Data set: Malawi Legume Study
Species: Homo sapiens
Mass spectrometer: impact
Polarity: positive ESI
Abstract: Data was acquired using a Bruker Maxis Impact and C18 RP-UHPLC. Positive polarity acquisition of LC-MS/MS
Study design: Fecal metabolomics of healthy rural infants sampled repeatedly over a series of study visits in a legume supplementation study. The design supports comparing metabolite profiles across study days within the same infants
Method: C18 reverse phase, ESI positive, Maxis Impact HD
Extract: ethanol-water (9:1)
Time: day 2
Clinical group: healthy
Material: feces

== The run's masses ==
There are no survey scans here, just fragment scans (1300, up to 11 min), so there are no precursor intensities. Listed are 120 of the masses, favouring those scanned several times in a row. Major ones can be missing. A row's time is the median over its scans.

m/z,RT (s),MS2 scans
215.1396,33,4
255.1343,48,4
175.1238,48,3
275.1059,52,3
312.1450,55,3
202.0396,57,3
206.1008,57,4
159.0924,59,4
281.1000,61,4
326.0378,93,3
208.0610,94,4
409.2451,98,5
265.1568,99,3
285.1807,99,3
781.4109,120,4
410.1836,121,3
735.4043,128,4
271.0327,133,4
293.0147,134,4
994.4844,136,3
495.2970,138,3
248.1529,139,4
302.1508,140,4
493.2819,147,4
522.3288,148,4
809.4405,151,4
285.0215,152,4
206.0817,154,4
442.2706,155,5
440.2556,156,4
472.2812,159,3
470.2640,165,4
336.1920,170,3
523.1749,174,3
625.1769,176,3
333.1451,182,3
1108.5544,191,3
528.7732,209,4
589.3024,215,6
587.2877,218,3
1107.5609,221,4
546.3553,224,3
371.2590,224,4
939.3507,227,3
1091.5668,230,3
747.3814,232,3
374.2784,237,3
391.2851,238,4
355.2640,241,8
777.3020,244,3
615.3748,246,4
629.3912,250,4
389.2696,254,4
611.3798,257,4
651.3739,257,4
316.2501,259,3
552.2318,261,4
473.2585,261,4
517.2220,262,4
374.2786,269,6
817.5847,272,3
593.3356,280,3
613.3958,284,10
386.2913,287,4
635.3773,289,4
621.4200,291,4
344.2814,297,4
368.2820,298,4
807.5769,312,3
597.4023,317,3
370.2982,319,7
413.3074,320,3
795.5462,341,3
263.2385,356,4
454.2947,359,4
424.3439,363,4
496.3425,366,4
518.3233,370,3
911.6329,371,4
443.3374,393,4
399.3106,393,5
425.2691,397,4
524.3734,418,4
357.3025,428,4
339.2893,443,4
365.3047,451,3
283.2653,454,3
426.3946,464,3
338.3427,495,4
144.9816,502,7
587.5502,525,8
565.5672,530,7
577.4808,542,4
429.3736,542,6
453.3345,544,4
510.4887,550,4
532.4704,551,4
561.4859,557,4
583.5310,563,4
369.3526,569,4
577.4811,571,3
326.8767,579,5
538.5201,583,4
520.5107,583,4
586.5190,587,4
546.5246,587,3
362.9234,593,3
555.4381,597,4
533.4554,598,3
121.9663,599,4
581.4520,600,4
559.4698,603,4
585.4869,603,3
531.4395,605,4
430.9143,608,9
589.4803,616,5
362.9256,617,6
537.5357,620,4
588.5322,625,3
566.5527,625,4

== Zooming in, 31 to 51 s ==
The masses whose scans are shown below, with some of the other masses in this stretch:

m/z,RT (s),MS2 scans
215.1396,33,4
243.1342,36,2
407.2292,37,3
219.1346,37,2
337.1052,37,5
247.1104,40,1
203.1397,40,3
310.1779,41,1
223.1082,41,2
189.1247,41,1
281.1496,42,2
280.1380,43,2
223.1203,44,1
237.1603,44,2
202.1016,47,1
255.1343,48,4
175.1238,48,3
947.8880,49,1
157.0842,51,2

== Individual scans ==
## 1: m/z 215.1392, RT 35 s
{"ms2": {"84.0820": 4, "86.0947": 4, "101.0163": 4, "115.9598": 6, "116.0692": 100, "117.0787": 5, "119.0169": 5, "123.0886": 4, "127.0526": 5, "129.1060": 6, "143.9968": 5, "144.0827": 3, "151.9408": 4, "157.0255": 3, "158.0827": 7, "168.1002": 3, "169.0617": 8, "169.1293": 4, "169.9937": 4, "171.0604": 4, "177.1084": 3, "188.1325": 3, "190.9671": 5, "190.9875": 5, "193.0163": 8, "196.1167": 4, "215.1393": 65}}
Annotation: C10H19N2O3+; most likely C10H18N2O3 as [M+H]+. No structure assigned.

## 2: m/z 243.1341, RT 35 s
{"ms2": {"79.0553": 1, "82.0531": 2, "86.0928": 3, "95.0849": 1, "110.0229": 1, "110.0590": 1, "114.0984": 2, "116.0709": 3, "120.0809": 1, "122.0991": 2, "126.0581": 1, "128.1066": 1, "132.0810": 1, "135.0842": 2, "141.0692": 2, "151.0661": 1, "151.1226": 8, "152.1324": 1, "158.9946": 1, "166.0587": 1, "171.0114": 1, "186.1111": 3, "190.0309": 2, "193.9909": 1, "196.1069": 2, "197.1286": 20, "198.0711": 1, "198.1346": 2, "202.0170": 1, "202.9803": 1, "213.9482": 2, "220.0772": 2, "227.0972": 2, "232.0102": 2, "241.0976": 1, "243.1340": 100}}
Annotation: Tentative composition C11H19N2O4+.
Fragment ions:
79.0553 = C6H7+
95.0849 = C7H11+
116.0709 = C5H10NO2+
120.0809 = C8H10N+
128.1066 = C7H14NO+
132.0810 = C9H10N+
151.1226 = C9H15N2+
197.1286 = C10H17N2O2+
243.1340 = C11H19N2O4+ (precursor)

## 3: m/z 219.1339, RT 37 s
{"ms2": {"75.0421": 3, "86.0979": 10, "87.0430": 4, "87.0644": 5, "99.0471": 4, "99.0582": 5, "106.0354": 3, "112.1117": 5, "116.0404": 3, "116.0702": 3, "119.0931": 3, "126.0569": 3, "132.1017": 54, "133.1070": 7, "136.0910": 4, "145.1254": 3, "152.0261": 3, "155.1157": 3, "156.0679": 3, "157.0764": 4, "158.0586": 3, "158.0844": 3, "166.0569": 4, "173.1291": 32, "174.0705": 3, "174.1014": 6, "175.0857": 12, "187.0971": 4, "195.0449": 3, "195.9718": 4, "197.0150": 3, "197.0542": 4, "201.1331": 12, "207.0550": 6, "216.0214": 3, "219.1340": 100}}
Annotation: Likely Serylleucine, CC(C)CC(NC(=O)C(N)CO)C(=O)O or a close isomer (C9H18N2O4, [M+H]+).
Fragment ions:
112.1117 = C7H14N+
116.0702 = C5H10NO2+
132.1017 = C6H14NO2+
173.1291 = C8H17N2O2+
219.1340 = C9H19N2O4+ (precursor)
Candidates for C9H18N2O4 [M+H]+, with the chance of each:
Serylleucine, CC(C)CC(NC(=O)C(N)CO)C(=O)O (0.45)
CC(C)CC(NC(=O)C(O)CN)C(=O)O (0.04)
something else (0.51)

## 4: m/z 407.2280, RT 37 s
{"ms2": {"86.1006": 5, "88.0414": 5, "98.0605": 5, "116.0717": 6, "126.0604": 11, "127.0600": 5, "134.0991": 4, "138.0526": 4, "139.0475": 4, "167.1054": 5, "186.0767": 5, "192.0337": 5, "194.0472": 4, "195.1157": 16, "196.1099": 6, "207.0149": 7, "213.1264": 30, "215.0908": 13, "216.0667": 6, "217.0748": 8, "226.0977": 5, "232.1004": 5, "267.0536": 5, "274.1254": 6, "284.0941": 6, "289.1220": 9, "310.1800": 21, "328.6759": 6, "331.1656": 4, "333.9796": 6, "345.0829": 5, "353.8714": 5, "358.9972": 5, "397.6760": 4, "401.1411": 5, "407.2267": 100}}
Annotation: Small ions: 116.0717 C5H10NO2+, 98.0605 C5H8NO+.

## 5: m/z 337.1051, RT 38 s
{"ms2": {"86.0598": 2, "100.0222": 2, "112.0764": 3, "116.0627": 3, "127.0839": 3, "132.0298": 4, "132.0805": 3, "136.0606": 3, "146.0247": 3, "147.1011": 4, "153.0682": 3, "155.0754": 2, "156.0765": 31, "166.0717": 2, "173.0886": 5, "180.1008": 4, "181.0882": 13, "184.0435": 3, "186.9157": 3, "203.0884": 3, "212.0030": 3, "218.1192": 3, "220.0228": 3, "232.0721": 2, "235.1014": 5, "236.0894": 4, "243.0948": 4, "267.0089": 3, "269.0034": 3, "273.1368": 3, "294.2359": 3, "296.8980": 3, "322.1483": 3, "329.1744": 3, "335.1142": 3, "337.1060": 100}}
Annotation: Tentative composition C18H18NaO5+. This ion alone may not settle the call.

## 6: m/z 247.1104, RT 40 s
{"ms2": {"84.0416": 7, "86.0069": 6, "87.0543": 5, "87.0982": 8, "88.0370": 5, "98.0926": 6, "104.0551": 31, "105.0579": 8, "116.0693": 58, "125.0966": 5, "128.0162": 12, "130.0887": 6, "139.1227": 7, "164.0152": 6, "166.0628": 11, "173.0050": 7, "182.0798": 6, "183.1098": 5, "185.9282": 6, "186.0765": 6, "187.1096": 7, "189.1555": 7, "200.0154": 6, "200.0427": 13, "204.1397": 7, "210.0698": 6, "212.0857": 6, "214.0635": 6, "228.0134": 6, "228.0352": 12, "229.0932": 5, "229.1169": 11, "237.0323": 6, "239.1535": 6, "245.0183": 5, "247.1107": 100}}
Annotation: Tentative composition C10H19N2O3S+. A better scan would help confirm this.

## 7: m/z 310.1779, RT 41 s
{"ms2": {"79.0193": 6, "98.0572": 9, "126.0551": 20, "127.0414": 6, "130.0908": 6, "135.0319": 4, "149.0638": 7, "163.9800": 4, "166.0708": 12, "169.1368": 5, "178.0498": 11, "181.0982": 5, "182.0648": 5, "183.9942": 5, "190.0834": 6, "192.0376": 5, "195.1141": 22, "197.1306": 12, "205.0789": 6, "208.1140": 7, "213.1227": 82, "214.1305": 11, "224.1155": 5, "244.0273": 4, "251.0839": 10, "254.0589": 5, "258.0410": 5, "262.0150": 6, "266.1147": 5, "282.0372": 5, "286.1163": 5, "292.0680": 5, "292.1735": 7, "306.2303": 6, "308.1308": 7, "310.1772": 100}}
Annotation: Tentative composition C15H24N3O4+. A better scan would help confirm this.

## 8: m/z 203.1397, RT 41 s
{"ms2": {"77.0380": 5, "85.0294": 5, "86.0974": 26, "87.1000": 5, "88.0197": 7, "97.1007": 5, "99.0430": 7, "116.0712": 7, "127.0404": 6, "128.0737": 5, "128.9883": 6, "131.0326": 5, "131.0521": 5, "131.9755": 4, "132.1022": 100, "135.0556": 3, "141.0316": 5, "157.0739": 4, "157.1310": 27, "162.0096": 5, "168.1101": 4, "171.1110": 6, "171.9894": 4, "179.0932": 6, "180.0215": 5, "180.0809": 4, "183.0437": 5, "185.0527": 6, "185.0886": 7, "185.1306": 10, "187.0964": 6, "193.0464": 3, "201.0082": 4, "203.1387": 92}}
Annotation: [M+H]+ of C9H18N2O3; a weak lead is Ala-Leu, CC(C)CC(NC(=O)C(C)N)C(=O)O or something close to it.
Fragment ions:
77.0380 = C6H5+
85.0294 = C4H5O2+
86.0974 = C5H12N+
97.1007 = C7H13+
116.0712 = C5H10NO2+
132.1022 = C6H14NO2+
203.1387 = C9H19N2O3+ (precursor)

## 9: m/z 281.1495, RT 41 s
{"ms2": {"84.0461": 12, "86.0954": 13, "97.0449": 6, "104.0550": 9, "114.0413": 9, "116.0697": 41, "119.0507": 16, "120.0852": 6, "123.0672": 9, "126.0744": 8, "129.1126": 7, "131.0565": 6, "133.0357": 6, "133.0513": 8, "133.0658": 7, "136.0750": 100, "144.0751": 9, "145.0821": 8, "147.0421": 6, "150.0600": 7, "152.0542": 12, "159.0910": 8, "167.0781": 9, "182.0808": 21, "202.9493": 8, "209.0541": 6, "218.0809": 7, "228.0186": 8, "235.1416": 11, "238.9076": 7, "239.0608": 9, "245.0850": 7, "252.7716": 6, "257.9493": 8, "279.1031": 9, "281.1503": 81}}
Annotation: C14H21N2O4+; most likely C14H20N2O4 as [M+H]+. No structure assigned.

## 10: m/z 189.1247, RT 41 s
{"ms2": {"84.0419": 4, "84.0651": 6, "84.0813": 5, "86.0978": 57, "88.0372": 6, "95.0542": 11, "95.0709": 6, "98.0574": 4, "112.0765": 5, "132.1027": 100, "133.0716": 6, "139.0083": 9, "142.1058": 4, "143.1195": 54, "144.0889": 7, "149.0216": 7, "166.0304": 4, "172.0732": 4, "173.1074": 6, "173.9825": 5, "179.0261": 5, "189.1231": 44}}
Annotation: Composition C8H17N2O3+; not identified further. A better scan would help confirm this.

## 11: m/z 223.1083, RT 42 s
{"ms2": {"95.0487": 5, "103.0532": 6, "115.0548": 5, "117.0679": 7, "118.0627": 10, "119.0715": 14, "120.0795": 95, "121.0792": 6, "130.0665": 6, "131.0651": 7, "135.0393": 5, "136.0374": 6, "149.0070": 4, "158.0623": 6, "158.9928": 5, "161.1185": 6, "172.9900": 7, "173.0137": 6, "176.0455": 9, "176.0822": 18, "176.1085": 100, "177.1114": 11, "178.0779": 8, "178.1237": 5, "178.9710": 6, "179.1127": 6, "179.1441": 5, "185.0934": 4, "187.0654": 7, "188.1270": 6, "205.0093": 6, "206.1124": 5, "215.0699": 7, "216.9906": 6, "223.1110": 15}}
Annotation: C11H15N2O3+; most likely C11H14N2O3 as [M+H]+. No structure assigned.

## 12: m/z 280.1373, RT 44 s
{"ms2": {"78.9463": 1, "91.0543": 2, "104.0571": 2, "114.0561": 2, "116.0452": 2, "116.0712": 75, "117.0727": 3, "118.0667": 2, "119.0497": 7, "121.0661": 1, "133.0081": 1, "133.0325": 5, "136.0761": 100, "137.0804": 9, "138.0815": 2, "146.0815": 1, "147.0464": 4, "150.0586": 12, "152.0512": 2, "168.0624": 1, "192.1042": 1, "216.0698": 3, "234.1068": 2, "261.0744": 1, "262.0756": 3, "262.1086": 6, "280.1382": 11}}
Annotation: Candidate ion formulas, none certain: C15H22NO2S+ 0.43. Small ions: 116.0712 C5H10NO2+.

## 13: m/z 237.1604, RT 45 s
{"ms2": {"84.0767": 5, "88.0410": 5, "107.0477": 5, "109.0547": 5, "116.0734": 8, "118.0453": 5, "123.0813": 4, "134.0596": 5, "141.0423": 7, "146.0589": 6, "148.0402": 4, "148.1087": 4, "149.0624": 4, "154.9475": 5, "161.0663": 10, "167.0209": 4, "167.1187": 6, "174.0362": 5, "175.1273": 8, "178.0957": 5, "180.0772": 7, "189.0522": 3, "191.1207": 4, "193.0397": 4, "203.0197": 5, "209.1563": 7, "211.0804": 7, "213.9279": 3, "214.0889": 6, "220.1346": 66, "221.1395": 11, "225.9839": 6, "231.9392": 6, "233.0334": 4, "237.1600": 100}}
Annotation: Tentative composition C13H21N2O2+.
Fragment ions:
123.0813 = C8H11O+
134.0596 = C8H8NO+
167.1187 = C9H15N2O+
220.1346 = C13H18NO2+
237.1600 = C13H21N2O2+ (precursor)

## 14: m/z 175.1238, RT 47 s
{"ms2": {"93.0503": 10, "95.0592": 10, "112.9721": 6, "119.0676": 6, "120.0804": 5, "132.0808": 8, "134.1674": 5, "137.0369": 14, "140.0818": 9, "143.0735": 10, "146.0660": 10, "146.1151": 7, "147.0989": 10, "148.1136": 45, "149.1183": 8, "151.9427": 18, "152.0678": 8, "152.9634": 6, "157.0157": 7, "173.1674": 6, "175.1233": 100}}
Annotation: Tentative composition C11H15N2+. A better scan would help confirm this.

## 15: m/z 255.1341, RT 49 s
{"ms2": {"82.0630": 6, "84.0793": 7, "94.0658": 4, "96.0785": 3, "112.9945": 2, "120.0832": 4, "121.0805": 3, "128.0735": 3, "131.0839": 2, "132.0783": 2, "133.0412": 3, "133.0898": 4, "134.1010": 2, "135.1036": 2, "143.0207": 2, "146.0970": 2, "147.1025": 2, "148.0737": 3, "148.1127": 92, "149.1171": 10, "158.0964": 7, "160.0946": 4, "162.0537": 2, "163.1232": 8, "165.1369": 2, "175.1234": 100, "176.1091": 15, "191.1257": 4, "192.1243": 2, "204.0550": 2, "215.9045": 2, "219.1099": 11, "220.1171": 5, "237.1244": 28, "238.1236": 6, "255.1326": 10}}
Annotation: Tentatively pyrraline, NC(CCCCn1c(C=O)ccc1CO)C(=O)O (C12H18N2O4, [M+H]+).
Fragment ions:
148.1127 = C10H14N+
158.0964 = C11H12N+
163.1232 = C10H15N2+
175.1234 = C11H15N2+
237.1244 = C12H17N2O3+
255.1326 = C12H19N2O4+ (precursor)
Candidates for C12H18N2O4 [M+H]+, with the chance of each:
pyrraline, NC(CCCCn1c(C=O)ccc1CO)C(=O)O (0.68)
NC(CCCCc1cc(CO)[nH]c1C=O)C(=O)O (0.04)
something else (0.28)

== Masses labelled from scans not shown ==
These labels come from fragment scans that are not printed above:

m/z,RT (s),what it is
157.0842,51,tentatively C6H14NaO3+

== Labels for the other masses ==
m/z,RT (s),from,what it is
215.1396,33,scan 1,probably C10H18N2O3 [M+H]+
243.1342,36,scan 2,tentatively C11H19N2O4+
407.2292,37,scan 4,no label
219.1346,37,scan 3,"likely Serylleucine or an isomer, C9H18N2O4 [M+H]+"
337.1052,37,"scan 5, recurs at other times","tentatively C18H18NaO5+ (perhaps background, or a peak's tail)"
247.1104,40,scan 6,tentatively C10H19N2O3S+
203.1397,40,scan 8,"tentatively Ala-Leu or an isomer, C9H18N2O3 [M+H]+"
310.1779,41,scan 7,tentatively C15H24N3O4+
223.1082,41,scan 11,probably C11H14N2O3 [M+H]+
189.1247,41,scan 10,probably C8H17N2O3+
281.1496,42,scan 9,probably C14H20N2O4 [M+H]+
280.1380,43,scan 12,no label
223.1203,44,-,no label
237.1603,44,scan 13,tentatively C13H21N2O2+
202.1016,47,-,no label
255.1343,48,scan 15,"tentatively pyrraline, C12H18N2O4 [M+H]+"
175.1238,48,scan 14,tentatively C11H15N2+
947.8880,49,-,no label